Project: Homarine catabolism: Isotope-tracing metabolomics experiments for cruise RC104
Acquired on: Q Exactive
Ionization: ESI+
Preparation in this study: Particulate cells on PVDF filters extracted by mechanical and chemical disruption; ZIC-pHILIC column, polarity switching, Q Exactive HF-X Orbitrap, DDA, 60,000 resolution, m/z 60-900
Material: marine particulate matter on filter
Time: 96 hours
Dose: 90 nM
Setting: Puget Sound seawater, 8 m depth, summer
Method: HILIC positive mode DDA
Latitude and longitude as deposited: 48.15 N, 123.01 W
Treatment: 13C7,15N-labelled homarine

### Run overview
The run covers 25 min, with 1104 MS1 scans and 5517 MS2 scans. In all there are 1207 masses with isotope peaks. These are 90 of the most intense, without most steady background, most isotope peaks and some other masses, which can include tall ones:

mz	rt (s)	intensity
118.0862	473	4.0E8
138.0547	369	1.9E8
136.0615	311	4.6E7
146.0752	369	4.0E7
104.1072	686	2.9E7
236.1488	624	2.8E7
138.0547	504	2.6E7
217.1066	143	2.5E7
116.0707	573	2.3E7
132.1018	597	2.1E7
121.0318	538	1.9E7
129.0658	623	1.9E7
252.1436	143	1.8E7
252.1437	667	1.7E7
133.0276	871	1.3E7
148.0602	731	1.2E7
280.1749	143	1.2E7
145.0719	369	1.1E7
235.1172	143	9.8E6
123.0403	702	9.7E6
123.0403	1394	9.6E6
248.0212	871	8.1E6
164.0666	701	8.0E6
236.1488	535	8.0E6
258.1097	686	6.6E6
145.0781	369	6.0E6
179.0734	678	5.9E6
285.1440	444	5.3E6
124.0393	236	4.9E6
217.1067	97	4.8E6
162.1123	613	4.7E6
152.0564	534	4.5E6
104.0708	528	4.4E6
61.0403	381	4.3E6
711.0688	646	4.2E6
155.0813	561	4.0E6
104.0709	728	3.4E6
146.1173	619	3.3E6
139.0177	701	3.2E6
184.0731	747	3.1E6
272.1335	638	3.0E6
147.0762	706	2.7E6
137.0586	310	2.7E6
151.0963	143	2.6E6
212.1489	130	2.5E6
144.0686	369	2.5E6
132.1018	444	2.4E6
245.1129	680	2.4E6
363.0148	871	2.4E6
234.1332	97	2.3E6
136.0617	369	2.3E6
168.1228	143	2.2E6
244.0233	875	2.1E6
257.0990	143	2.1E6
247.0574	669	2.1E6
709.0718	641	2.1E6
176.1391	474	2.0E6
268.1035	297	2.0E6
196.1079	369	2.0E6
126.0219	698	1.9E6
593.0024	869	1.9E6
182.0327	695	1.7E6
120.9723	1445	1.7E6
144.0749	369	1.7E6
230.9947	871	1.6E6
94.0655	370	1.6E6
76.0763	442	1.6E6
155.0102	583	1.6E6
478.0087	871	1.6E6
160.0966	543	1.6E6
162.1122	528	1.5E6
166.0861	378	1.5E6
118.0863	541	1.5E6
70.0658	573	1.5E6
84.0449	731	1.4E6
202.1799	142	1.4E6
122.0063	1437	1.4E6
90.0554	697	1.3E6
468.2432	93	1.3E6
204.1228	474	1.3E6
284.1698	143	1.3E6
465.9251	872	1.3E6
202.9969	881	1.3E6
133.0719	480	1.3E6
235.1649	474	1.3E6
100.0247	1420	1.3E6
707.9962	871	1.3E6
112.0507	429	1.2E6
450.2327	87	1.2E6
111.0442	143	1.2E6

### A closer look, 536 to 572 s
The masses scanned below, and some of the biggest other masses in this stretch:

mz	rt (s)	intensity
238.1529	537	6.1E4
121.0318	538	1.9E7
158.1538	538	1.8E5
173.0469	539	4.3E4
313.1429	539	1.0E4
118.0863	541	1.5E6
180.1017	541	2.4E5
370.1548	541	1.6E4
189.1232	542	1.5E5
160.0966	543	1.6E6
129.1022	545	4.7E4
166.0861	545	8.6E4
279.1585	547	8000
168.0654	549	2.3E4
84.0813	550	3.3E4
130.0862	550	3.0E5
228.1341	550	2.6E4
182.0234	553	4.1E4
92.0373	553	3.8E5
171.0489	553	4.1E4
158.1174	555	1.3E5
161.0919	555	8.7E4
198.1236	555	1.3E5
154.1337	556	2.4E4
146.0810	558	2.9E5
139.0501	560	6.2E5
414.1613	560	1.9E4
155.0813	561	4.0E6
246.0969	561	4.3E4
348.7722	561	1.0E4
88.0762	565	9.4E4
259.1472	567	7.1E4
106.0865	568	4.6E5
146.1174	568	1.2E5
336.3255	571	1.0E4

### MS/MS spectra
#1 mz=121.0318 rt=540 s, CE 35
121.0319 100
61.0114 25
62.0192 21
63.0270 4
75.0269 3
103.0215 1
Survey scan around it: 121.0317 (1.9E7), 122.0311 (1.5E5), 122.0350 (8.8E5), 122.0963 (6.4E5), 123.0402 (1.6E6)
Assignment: Likely formula C4H8O2S ([M+H]+, ion C4H9O2S+).
Fragment ions:
121.0319 C4H9O2S+ precursor
75.0269 C3H7S+ loss of CH2O2
63.0270 C2H7S+ loss of C2H2O2
61.0114 C2H5S+ loss of C2H4O2

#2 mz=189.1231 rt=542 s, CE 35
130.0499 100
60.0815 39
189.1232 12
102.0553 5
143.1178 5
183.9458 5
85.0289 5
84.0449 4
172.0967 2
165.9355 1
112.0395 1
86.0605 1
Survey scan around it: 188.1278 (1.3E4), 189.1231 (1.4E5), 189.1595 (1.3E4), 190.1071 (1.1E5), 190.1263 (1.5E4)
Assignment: The ion is C8H17N2O3+.
Fragment ions:
189.1232 C8H17N2O3+ precursor
143.1178 C7H15N2O+ loss of CH2O2
130.0499 C5H8NO3+ loss of C3H9N
102.0553 C4H8NO2+ loss of C4H9NO
85.0289 C4H5O2+
60.0815 C3H10N+

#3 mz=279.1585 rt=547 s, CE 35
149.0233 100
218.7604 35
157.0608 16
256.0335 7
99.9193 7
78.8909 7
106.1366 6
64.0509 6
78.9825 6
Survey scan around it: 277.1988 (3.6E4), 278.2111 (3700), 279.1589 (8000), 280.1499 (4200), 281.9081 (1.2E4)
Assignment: Likely formula C16H22O4 ([M+H]+, ion C16H23O4+). Likely class: Benzene and substituted derivatives.
Fragment ions:
149.0233 C8H5O3+
Candidates for C16H22O4 [M+H]+, with the chance of each:
Octyl hydrogen phthalate, CCCCCCCCOC(=O)c1ccccc1C(=O)O: 17%
Dibutyl phthalate, CCCCOC(=O)c1ccccc1C(=O)OCCCC: 5%
Diisobutyl phthalate, CC(C)COC(=O)c1ccccc1C(=O)OCC(C)C: 4%
none of these: 74%

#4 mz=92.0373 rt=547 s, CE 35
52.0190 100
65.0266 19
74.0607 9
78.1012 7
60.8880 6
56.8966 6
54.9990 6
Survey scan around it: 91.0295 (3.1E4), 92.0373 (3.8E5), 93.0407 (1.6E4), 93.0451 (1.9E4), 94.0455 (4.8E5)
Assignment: Precursor loses HCN to 65.0266. No formula scored well. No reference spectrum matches.

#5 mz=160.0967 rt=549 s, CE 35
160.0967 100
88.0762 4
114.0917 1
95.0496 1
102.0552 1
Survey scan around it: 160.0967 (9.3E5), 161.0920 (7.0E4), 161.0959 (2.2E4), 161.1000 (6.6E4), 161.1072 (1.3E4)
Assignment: The ion is C7H14NO3+.
Fragment ions:
160.0967 C7H14NO3+ precursor
114.0917 C6H12NO+ loss of CH2O2
102.0552 C4H8NO2+ loss of C3H6O
95.0496 C6H7O+
88.0762 C4H10NO+ loss of C3H4O2
Candidates, with the chance of each:
2-hydroxy-1-morpholin-4-ylpropan-1-one, CC(O)C(=O)N1CCOCC1 as [M+H]+: 6%
4-hydroxy-1,1-dimethyl-3-pyrrolidin-1-iumcarboxylic acid, C[N+]1(C)CC(O)C(C(=O)O)C1 as [M]+: 4%
none of these: 90%

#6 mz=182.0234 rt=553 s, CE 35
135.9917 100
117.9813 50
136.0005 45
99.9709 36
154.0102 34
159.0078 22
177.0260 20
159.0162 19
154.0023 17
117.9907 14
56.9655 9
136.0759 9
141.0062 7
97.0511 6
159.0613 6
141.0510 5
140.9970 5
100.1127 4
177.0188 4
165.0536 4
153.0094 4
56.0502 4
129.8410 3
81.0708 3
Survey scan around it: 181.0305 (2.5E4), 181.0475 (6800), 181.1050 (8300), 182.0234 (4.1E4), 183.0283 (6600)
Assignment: No formula scored well. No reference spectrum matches.

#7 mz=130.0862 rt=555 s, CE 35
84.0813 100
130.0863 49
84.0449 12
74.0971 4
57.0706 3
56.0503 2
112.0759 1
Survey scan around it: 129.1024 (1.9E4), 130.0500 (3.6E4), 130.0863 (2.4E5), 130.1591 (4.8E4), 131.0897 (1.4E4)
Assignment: Level 2: Pipecolic acid | C6H11NO2 | [M+H]+ | O=C(O)C1CCCCN1 A positional isomer or stereoisomer could give the same spectrum.
Fragment ions:
130.0863 C6H12NO2+ precursor
84.0813 C5H10N+ tetrahydropyridinium (piperidine type)
84.0449 C4H6NO+ loss of C2H6O
74.0971 C4H12N+ loss of C2O2
57.0706 C4H9+ loss of C2H3NO2
56.0503 C3H6N+ loss of C3H6O2

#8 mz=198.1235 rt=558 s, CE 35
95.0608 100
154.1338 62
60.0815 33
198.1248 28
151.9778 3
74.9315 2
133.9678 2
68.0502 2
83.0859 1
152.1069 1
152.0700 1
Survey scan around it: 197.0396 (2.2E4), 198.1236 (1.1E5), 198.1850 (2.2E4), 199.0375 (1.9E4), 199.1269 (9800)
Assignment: Likely Hercynine, C[N+](C)(C)C(Cc1cnc[nH]1)C(=O)[O-] (C9H15N3O2, [M+H]+). Likely class: Carboxylic acids and derivatives.
Fragment ions:
198.1248 C9H16N3O2+ precursor
154.1338 C8H16N3+ loss of CO2
95.0608 C5H7N2+
60.0815 C3H10N+ protonated trimethylamine
Candidates for C9H15N3O2 [M+H]+, with the chance of each:
Hercynine, C[N+](C)(C)C(Cc1cnc[nH]1)C(=O)[O-]: 71%
none of these: 29%

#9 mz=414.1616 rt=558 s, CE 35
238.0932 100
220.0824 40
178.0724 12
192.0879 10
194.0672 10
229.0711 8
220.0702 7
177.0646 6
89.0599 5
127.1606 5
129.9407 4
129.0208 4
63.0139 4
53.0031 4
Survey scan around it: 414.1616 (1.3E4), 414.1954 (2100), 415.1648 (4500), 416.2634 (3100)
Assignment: Likely formula C16H23N5O8 ([M+H]+, ion C16H24N5O8+).
Fragment ions:
229.0711 C10H13O6+
220.0824 C8H14NO6+
178.0724 C7H8N5O+
89.0599 C4H9O2+

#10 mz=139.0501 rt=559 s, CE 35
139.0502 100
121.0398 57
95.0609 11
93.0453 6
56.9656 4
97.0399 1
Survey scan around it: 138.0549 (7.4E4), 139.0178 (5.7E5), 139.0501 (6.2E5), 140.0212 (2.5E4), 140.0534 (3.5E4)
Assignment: Likely Urocanic acid, O=C(O)C=Cc1cnc[nH]1 (C6H6N2O2, [M+H]+). Likely class: Azoles.
Fragment ions:
139.0502 C6H7N2O2+ precursor
121.0398 C6H5N2O+ loss of H2O
95.0609 C5H7N2+ loss of CO2
93.0453 C5H5N2+ loss of CH2O2
Candidates for C6H6N2O2 [M+H]+, with the chance of each:
Urocanic acid, O=C(O)C=Cc1cnc[nH]1: 81%
none of these: 19%

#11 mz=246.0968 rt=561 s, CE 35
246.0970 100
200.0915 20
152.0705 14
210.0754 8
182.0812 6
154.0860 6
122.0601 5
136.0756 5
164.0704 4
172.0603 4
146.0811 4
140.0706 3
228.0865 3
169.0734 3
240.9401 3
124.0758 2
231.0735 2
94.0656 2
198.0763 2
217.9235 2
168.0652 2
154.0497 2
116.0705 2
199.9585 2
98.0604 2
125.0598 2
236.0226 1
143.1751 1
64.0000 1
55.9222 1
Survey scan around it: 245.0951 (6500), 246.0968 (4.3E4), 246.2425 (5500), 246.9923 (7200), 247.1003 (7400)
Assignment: Tentatively Mycosporine glycine, COC1=C(NCC(=O)O)CC(O)(CO)CC1=O (C10H15NO6, [M+H]+). Likely class: Carboxylic acids and derivatives.
Fragment ions:
246.0970 C10H16NO6+ precursor
231.0735 C9H13NO6+•
228.0865 C10H14NO5+ loss of H2O
200.0915 C9H14NO4+ loss of CH2O2
198.0763 C9H12NO4+ loss of CH4O2
182.0812 C9H12NO3+ loss of CH2O2 + H2O
172.0603 C7H10NO4+ loss of C3H6O2
169.0734 C8H11NO3+•
168.0652 C8H10NO3+ loss of C2H6O3
164.0704 C9H10NO2+
154.0860 C8H12NO2+ loss of C2H4O4
154.0497 C7H8NO3+ loss of C3H8O3
152.0705 C8H10NO2+ loss of C2H6O4
146.0811 C6H12NO3+
140.0706 C7H10NO2+
136.0756 C8H10NO+
125.0598 C7H9O2+
124.0758 C7H10NO+
122.0601 C7H8NO+
116.0705 C5H10NO2+
98.0604 C5H8NO+
94.0656 C6H8N+
Candidates for C10H15NO6 [M+H]+, with the chance of each:
Mycosporine glycine, COC1=C(NCC(=O)O)CC(O)(CO)CC1=O: 52%
none of these: 48%

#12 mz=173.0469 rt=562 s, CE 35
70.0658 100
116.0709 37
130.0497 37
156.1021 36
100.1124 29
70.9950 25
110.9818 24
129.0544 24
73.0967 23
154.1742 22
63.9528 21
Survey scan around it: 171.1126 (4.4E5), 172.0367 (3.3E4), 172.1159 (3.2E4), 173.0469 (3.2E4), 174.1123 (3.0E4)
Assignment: Small ions: 70.0658 C4H8N+. Commonly read as 70.0658 (proline immonium), though other structures fit. No formula scored well. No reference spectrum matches.

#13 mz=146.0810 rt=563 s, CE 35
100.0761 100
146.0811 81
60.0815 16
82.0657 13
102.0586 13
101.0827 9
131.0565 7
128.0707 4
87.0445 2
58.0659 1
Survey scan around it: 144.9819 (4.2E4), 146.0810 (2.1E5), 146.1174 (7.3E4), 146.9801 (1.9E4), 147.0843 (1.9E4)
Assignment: Precursor loses CH2O2 to 100.0761, CH2O2 + H2O to 82.0657, C3H2O3 to 60.0815. Formula candidates: C6H12NO3+, score 0.93. If right, neutral C6H11NO3, [M+H]+. If C6H12NO3+: fragments: 100.0761 C5H10NO+, 82.0657 C5H8N+, 60.0815 C3H10N+. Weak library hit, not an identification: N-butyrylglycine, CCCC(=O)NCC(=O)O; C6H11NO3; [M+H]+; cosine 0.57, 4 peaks.

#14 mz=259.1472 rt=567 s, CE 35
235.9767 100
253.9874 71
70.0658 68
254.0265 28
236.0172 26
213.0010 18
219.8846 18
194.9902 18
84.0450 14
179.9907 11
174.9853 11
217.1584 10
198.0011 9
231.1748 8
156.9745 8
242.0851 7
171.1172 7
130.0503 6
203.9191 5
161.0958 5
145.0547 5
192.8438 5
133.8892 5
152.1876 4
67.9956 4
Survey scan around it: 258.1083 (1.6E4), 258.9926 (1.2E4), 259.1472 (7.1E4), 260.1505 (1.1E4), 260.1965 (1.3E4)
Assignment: Small ions: 171.1172 C13H15+, 84.0450 C4H6NO+. No formula scored well. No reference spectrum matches.

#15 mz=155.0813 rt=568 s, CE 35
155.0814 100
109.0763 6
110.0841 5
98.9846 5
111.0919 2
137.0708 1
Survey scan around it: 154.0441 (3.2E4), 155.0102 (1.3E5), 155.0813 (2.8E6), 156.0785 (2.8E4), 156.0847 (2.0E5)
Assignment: Likely formula C7H10N2O2 ([M+H]+, ion C7H11N2O2+).
Fragment ions:
155.0814 C7H11N2O2+ precursor
137.0708 C7H9N2O+ loss of H2O
111.0919 C6H11N2+ loss of CO2
109.0763 C6H9N2+ loss of CH2O2
Candidates for C7H10N2O2 [M+H]+, with the chance of each:
2-(3,5-dimethylimidazol-4-yl)acetic acid, Cc1ncn(C)c1CC(=O)O: 10%
none of these: 90%

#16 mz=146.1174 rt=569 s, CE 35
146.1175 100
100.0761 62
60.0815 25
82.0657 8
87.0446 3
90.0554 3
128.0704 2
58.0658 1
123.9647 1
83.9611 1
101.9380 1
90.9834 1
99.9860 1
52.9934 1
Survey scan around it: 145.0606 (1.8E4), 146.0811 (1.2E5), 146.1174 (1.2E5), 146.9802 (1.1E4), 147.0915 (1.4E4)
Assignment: The ion is C7H16NO2+.
Fragment ions:
146.1175 C7H16NO2+ precursor
100.0761 C5H10NO+ loss of C2H6O
90.0554 C3H8NO2+ loss of C4H8
87.0446 C4H7O2+ loss of C3H9N
82.0657 C5H8N+
60.0815 C3H10N+ loss of C4H6O2
Candidates for C7H16NO2 [M]+, with the chance of each:
Acetylcholine, CC(=O)OCC[N+](C)(C)C: 39%
Deoxycarnitine, C[N+](C)(C)CCCC(=O)O: 13%
none of these: 48%

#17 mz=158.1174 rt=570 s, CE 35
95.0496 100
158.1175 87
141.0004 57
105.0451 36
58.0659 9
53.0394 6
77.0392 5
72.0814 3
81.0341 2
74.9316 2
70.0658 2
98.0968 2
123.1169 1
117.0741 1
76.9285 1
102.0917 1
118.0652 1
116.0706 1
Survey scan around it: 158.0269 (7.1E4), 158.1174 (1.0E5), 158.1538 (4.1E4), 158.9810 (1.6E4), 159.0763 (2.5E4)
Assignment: The ion is C8H16NO2+.
Fragment ions:
158.1175 C8H16NO2+ precursor
95.0496 C6H7O+
77.0392 C6H5+
58.0659 C3H8N+
53.0394 C4H5+

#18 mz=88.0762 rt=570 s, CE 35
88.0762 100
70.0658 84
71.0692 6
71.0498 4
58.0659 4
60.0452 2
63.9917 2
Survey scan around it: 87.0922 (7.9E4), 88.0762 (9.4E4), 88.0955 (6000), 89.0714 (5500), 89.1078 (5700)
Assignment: Likely formula C4H9NO ([M+H]+, ion C4H10NO+).
Fragment ions:
88.0762 C4H10NO+ precursor
71.0498 C4H7O+ loss of NH3
70.0658 C4H8N+ loss of H2O
58.0659 C3H8N+ loss of CH2O
Candidates for C4H9NO [M+H]+, with the chance of each:
3-aminobut-3-en-2-ol, C=C(N)C(C)O: 6%
1-aminobut-3-en-1-ol, C=CCC(N)O: 4%
2-methylazetidin-2-ol, CC1(O)CCN1: 4%
none of these: 86%

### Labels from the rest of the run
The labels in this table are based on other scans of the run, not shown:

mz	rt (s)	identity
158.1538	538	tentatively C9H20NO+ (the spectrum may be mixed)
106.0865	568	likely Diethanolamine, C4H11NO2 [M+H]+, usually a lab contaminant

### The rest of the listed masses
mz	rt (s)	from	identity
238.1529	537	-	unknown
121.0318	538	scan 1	probably C4H8O2S [M+H]+
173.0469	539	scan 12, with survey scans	probably an isotope peak of 171.0489
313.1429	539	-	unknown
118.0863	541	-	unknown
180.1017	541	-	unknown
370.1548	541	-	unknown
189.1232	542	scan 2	C8H17N2O3+
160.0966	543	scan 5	C7H14NO3+
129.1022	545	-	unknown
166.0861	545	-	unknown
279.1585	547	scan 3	probably C16H22O4 [M+H]+
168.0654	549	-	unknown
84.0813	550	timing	probably an in-source fragment of the molecule that gives 130.0862 (putatively Pipecolic acid)
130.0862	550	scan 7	putatively Pipecolic acid, C6H11NO2 [M+H]+
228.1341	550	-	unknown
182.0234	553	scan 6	unknown
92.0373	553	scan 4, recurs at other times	unknown (perhaps background, or a peak's tail)
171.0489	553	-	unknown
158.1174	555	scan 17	C8H16NO2+
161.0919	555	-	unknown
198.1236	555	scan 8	likely Hercynine, C9H15N3O2 [M+H]+
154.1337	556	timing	probably an in-source fragment of the molecule that gives 198.1236 (likely Hercynine)
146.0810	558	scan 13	unknown
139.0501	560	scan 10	likely Urocanic acid, C6H6N2O2 [M+H]+
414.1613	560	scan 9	probably C16H23N5O8 [M+H]+
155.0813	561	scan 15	probably C7H10N2O2 [M+H]+
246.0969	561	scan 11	tentatively Mycosporine glycine, C10H15NO6 [M+H]+
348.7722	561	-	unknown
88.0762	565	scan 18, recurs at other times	probably C4H9NO [M+H]+ (perhaps background, or a peak's tail)
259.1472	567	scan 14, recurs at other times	unknown (perhaps background, or a peak's tail)
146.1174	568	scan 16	C7H16NO2+
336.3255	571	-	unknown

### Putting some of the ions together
- At 550 s, 2 masses probably come from one molecule, putatively Pipecolic acid (C6H11NO2): 130.0862 [M+H]+ and 84.0813 fragment.
- At 555 s, 2 masses probably come from one molecule, likely Hercynine (C9H15N3O2): 198.1236 [M+H]+ and 154.1337 fragment.